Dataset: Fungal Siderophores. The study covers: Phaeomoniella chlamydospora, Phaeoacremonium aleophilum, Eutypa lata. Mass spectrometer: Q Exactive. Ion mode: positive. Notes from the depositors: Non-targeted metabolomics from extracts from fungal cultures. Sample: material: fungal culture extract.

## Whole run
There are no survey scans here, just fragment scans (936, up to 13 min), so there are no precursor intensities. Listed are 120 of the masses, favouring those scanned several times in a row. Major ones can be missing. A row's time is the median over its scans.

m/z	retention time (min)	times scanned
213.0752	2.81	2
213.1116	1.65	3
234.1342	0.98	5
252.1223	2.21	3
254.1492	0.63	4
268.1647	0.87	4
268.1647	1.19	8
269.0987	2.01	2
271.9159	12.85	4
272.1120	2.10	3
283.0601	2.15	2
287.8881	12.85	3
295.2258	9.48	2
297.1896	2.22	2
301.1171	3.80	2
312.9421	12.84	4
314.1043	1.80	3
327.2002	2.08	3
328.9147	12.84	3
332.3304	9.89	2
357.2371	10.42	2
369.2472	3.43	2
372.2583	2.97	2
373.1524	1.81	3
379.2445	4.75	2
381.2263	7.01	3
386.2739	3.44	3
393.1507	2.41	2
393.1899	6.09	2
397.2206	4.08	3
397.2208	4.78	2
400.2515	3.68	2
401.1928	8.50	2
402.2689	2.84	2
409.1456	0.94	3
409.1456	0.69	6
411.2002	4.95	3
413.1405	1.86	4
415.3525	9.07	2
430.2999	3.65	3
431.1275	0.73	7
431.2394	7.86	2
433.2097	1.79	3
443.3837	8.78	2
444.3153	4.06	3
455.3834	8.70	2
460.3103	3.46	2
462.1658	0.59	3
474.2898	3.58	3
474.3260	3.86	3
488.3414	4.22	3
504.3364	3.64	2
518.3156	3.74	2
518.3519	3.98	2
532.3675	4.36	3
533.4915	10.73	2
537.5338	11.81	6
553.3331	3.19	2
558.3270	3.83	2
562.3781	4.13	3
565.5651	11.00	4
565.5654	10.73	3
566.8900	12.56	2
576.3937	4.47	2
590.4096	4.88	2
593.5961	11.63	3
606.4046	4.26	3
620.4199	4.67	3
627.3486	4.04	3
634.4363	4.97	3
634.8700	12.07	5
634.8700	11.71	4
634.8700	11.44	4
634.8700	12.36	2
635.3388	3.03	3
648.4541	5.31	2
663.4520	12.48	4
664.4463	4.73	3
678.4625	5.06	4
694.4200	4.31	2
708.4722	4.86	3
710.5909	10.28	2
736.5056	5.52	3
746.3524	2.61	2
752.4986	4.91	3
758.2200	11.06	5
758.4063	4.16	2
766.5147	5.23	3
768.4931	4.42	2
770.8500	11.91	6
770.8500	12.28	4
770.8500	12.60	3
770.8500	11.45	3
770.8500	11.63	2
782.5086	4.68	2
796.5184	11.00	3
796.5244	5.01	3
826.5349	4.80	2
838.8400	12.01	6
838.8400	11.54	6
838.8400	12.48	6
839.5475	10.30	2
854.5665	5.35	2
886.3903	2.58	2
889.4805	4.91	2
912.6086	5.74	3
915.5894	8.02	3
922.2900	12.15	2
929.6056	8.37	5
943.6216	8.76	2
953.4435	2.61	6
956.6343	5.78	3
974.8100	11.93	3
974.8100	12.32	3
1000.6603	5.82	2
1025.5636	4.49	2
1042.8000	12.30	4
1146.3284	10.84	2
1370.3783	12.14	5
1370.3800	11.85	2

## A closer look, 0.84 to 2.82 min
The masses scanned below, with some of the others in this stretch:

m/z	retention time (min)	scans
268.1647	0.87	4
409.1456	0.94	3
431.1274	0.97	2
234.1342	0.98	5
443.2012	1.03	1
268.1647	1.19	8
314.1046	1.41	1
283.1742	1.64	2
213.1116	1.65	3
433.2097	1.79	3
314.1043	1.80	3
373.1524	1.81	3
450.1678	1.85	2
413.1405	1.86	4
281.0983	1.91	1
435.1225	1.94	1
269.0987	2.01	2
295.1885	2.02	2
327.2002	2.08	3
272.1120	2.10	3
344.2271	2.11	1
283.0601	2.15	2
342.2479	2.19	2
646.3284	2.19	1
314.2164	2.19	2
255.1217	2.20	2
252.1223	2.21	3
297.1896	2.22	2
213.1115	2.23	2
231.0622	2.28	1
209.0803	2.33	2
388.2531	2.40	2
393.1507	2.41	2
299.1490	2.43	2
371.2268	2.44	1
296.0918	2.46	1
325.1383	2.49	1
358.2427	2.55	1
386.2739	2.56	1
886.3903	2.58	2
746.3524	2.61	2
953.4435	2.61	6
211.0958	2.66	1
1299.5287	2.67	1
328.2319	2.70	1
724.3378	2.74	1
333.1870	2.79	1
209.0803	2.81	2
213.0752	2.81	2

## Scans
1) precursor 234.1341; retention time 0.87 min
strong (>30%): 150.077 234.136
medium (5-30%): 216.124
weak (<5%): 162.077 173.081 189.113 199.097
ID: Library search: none. Formula candidates: C11H16N5O+ 0.86. The first would be C11H15N5O as [M+H]+. Assuming C11H16N5O+: fragments: 216.124 C11H14N5+, 150.077 C6H8N5+. Neutral losses: H2O to 216.124.

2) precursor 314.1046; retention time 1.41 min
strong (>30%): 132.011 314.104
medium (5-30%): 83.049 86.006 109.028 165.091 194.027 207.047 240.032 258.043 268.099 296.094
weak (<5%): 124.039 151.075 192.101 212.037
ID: Likely formula C14H19NO5S ([M+H]+, ion C14H20NO5S+).
Peak assignments: 83.049 = C5H7O+; 86.006 = C3H4NS+; 109.028 = C6H5O2+; 132.011 = C4H6NO2S+; 165.091 = C10H13O2+; 194.027 = C9H8NO2S+; 207.047 = C11H11O2S+; 212.037 = C9H10NO3S+; 240.032 = C10H10NO4S+; 258.043 = C10H12NO5S+; 268.099 = C13H18NO3S+; 296.094 = C14H18NO4S+; 314.104 = precursor

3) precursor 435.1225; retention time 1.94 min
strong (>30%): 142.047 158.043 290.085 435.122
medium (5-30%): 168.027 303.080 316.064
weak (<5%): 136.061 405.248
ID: [M+Na]+ of C15H20N6O8, probably N6-Threonylcarbamoyladenosine, CC(O)C(NC(=O)Nc1ncnc2c1ncn2C1OC(CO)C(O)C1O)C(=O)O.
Peak assignments: 136.061 = C5H6N5+ protonated adenine; 142.047 = C4H9NNaO3+; 168.027 = C5H7NNaO4+; 303.080 = C10H12N6NaO4+; 316.064 = C11H11N5NaO5+; 435.122 = precursor
Structure candidates for C15H20N6O8 [M+Na]+, most likely first: 0.75 N6-Threonylcarbamoyladenosine, CC(O)C(NC(=O)Nc1ncnc2c1ncn2C1OC(CO)C(O)C1O)C(=O)O; 0.25 other

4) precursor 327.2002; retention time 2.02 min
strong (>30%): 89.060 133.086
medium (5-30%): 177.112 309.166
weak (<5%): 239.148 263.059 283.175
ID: C14H30O8, seen as [M+H]+; assigned to heptaethylene glycol, OCCOCCOCCOCCOCCOCCOCCO.
Peak assignments: 89.060 = C4H9O2+; 133.086 = C6H13O3+; 177.112 = C8H17O4+
Structure candidates for C14H30O8 [M+H]+, most likely first: 0.98 heptaethylene glycol, OCCOCCOCCOCCOCCOCCOCCO; 0.02 other

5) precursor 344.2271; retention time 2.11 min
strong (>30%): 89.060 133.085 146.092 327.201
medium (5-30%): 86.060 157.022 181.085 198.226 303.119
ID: Appears at about the same time as scan 4, and together they fit one molecule, C14H30O8, as [M+H]+ there and [M+NH4]+ here. That would make the ion C14H34NO8+.
Peak assignments: 89.060 = C4H9O2+; 133.085 = C6H13O3+; 181.085 = C10H13O3+; 327.201 = C14H31O8+

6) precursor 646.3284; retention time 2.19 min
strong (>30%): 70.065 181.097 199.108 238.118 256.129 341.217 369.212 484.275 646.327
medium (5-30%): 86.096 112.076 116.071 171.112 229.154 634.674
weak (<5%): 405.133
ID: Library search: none. Formula: undetermined. Neutral losses: C6H10O5 to 484.275. Fragments with one fitting formula: 171.112 C8H15N2O2+, 116.071 C5H10NO2+, 112.076 C6H10NO+, 86.096 C5H12N+, 70.065 C4H8N+. Often a marker: 86.096 (leucine or isoleucine immonium), 70.065 (proline immonium); isomers are possible.

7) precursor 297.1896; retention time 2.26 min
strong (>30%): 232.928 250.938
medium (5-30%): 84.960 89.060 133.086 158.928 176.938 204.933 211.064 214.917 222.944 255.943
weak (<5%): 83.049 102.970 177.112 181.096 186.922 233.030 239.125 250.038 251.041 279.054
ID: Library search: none. Formula: undetermined. Fragments with one fitting formula: 133.086 C6H13O3+, 89.060 C4H9O2+.

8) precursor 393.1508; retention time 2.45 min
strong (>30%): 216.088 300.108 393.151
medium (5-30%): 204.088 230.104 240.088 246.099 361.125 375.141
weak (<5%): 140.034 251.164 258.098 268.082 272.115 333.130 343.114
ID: [M+H]+ of C16H20N6O6; best candidate, uncertain: COC(=O)NC(C(=O)OC)C(O)Cc1c(C)nc2n(C)c3nc[nH]c3c(=O)n12.
Peak assignments: 204.088 = C9H10N5O+; 216.088 = C10H10N5O+; 230.104 = C11H12N5O+; 240.088 = C12H10N5O+; 246.099 = C11H12N5O2+; 258.098 = C12H12N5O2+; 300.108 = C14H14N5O3+; 361.125 = C15H17N6O5+; 375.141 = C16H19N6O5+; 393.151 = precursor
Structure candidates for C16H20N6O6 [M+H]+, most likely first: 0.67 COC(=O)NC(C(=O)OC)C(O)Cc1c(C)nc2n(C)c3nc[nH]c3c(=O)n12; 0.03 COC(=O)NC(CC(O)c1c(C)nc2n(C)c3nc[nH]c3c(=O)n12)C(=O)OC (in silico); 0.30 other

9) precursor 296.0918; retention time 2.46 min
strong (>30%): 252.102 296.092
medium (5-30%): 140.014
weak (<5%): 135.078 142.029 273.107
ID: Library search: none. Formula candidates: C12H19NNaO4S+ 0.12. Neutral losses: CO2 to 252.102.

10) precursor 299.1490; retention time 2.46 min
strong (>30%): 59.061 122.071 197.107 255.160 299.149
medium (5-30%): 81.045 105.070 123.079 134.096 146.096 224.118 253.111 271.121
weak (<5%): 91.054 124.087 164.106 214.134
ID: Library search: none. Formula candidates: C16H19N4O2+ 0.20. Neutral losses: CO2 to 255.160, C2H5NO2 to 224.118. Fragments with one fitting formula: 146.096 C10H12N+, 134.096 C9H12N+, 122.071 C6H8N3+, 105.070 C8H9+, 81.045 C4H5N2+, 59.061 C2H7N2+.

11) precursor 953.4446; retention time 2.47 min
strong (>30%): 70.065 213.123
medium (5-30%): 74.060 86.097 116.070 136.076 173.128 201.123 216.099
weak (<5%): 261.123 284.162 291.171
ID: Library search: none. Formula: undetermined. Fragments with one fitting formula: 173.128 C8H17N2O2+, 116.070 C5H10NO2+, 70.065 C4H8N+. Often a marker: 70.065 (proline immonium); isomers are possible.

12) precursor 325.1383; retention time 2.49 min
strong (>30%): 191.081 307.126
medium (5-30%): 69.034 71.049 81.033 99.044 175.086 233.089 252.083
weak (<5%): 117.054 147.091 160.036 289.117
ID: [M+H]+ of C15H20N2O6, probably Quinoxalinedione + 2Methyl +, Cc1cc2[nH]c(=O)c(=O)n(CC(O)C(O)C(O)CO)c2cc1C.
Peak assignments: 69.034 = C4H5O+; 71.049 = C4H7O+; 81.033 = C5H5O+; 99.044 = C5H7O2+; 175.086 = C10H11N2O+; 191.081 = C10H11N2O2+
Structure candidates for C15H20N2O6 [M+H]+, most likely first: 0.84 Quinoxalinedione + 2Methyl +, Cc1cc2[nH]c(=O)c(=O)n(CC(O)C(O)C(O)CO)c2cc1C; 0.16 other

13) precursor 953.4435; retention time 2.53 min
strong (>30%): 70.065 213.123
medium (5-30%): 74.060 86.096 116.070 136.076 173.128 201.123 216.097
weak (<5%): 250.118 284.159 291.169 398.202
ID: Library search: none. Formula: undetermined. Fragments with one fitting formula: 173.128 C8H17N2O2+, 136.076 C8H10NO+, 116.070 C5H10NO2+, 86.096 C5H12N+, 74.060 C3H8NO+, 70.065 C4H8N+. Often a marker: 70.065 (proline immonium); isomers are possible.

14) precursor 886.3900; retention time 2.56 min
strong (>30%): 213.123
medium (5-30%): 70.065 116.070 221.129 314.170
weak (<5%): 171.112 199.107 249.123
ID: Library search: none. Formula: undetermined. Fragments with one fitting formula: 116.070 C5H10NO2+, 70.065 C4H8N+. Often a marker: 70.065 (proline immonium); isomers are possible.

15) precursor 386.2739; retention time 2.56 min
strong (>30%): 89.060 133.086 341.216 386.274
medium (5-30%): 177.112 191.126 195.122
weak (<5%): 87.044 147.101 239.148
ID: Best ion formula, uncertain: C17H40NO8+.
Peak assignments: 89.060 = C4H9O2+; 133.086 = C6H13O3+; 177.112 = C8H17O4+; 191.126 = C9H19O4+; 195.122 = C8H19O5+; 341.216 = C15H33O8+; 386.274 = precursor
Structure candidates for C17H36O8 [M+NH4]+, most likely first: 0.34 CC(C)OCCOCCOCCOCCOCCOCCOCCO; 0.66 other

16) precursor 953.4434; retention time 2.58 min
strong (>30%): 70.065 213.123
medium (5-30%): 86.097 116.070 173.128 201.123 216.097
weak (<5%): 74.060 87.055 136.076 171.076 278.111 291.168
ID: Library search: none. Formula: undetermined. Fragments with one fitting formula: 173.128 C8H17N2O2+, 116.070 C5H10NO2+, 86.097 C5H12N+, 70.065 C4H8N+. Often a marker: 70.065 (proline immonium); isomers are possible.

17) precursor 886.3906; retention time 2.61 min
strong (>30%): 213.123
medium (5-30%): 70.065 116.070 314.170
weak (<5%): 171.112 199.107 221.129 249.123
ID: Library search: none. Formula: undetermined. Fragments with one fitting formula: 116.070 C5H10NO2+, 70.065 C4H8N+. Often a marker: 70.065 (proline immonium); isomers are possible.

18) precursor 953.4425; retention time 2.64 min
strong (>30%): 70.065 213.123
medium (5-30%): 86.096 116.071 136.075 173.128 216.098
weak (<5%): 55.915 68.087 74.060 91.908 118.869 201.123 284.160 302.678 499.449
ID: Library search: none. Formula: undetermined. Fragments with one fitting formula: 173.128 C8H17N2O2+, 136.075 C8H10NO+, 116.071 C5H10NO2+, 86.096 C5H12N+, 70.065 C4H8N+. Often a marker: 70.065 (proline immonium); isomers are possible.

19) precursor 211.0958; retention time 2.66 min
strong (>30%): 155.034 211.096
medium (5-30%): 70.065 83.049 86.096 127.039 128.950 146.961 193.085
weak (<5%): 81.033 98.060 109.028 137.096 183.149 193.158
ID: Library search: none. Formula: undetermined. Neutral losses: C4H8 to 155.034. Fragments with one fitting formula: 155.034 C7H7O4+, 127.039 C6H7O3+, 83.049 C5H7O+, 70.065 C4H8N+.

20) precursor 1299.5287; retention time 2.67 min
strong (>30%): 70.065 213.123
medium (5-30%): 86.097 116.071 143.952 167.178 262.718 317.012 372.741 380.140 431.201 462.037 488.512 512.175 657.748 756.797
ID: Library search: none. Formula: undetermined. Fragments with one fitting formula: 86.097 C5H12N+, 70.065 C4H8N+. Often a marker: 70.065 (proline immonium); isomers are possible.

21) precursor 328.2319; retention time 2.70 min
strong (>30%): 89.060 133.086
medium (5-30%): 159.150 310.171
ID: [M+NH4]+ of C14H30O7; best candidate, uncertain: COCCOCCOCCOCCOCCOCCOC. This scan alone may not settle the call.
Peak assignments: 89.060 = C4H9O2+; 133.086 = C6H13O3+
Structure candidates for C14H30O7 [M+NH4]+, most likely first: 0.50 COCCOCCOCCOCCOCCOCCOC; 0.50 other

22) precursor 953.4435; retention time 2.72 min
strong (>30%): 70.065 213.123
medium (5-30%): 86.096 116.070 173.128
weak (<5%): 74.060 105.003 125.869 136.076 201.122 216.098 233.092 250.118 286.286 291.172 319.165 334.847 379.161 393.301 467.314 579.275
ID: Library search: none. Formula: undetermined. Fragments with one fitting formula: 173.128 C8H17N2O2+, 116.070 C5H10NO2+, 86.096 C5H12N+, 70.065 C4H8N+. Often a marker: 70.065 (proline immonium); isomers are possible.

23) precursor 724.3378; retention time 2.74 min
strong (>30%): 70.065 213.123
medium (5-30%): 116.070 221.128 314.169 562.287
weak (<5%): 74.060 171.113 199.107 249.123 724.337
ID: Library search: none. Formula: undetermined. Fragments with one fitting formula: 116.070 C5H10NO2+, 70.065 C4H8N+. Often a marker: 70.065 (proline immonium); isomers are possible.

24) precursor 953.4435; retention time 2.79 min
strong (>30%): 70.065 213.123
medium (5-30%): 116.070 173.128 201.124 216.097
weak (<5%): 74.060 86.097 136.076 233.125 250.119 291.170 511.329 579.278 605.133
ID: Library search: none. Formula: undetermined. Fragments with one fitting formula: 173.128 C8H17N2O2+, 116.070 C5H10NO2+, 70.065 C4H8N+. Often a marker: 70.065 (proline immonium); isomers are possible.

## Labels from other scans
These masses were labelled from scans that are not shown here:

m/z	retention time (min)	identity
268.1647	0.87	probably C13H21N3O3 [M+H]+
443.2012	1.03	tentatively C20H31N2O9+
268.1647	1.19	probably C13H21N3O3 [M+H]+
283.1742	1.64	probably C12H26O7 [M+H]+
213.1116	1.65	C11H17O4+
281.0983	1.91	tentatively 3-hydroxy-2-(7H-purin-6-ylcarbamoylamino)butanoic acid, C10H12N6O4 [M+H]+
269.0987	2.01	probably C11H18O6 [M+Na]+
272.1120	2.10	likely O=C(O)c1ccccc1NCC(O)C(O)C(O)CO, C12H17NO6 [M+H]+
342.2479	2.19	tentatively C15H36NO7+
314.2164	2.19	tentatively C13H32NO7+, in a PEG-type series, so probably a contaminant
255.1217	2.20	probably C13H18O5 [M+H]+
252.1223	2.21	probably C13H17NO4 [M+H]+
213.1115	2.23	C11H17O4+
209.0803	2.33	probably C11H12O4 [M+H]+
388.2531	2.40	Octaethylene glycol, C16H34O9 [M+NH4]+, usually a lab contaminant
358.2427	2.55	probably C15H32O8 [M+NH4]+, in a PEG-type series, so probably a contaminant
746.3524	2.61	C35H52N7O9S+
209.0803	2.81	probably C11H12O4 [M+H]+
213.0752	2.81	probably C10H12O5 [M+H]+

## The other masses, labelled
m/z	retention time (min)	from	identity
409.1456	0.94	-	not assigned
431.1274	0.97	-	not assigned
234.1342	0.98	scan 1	not assigned
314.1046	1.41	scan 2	probably C14H19NO5S [M+H]+
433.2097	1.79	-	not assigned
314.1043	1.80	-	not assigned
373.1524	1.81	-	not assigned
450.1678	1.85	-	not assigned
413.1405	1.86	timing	probably [M+H]+ of the molecule that gives 435.1225 (likely N6-Threonylcarbamoyladenosine)
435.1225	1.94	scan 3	likely N6-Threonylcarbamoyladenosine, C15H20N6O8 [M+Na]+
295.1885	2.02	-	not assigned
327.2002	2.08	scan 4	heptaethylene glycol, C14H30O8 [M+H]+, usually a lab contaminant
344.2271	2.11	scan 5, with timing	probably [M+NH4]+ of the molecule that gives 327.2002 (heptaethylene glycol), usually a lab contaminant
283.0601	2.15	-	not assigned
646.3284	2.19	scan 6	not assigned
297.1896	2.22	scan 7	not assigned
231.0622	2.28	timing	probably [M+Na]+ of the molecule that gives 209.0803 (C11H12O4)
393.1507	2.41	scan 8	tentatively COC(=O)NC(C(=O)OC)C(O)Cc1c(C)nc2n(C)c3nc[nH]c3c(=O)n12, C16H20N6O6 [M+H]+
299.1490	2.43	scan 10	not assigned
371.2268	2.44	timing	probably [M+H]+ of the molecule that gives 388.2531 (Octaethylene glycol), usually a lab contaminant
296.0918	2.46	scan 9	not assigned
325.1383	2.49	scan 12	likely Quinoxalinedione + 2Methyl +, C15H20N2O6 [M+H]+
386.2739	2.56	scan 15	tentatively C17H40NO8+
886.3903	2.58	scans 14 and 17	not assigned
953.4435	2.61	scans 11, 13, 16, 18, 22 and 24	not assigned
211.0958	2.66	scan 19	not assigned
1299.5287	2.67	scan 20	not assigned
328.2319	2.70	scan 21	tentatively COCCOCCOCCOCCOCCOCCOC, C14H30O7 [M+NH4]+, usually a lab contaminant
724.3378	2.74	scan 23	not assigned
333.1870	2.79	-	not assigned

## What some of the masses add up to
- At 1.94 min, 2 masses probably come from one molecule, likely N6-Threonylcarbamoyladenosine (C15H20N6O8): 435.1225 [M+Na]+ and 413.1405 [M+H]+.
- At 2.08 min, 2 masses probably come from one molecule, heptaethylene glycol (C14H30O8), usually a lab contaminant: 327.2002 [M+H]+ and 344.2271 [M+NH4]+.
- At 2.33 min, 2 masses probably come from one molecule, C11H12O4: 209.0803 [M+H]+ and 231.0622 [M+Na]+.
- At 2.40 min, 2 masses probably come from one molecule, Octaethylene glycol (C16H34O9), usually a lab contaminant: 388.2531 [M+NH4]+ and 371.2268 [M+H]+.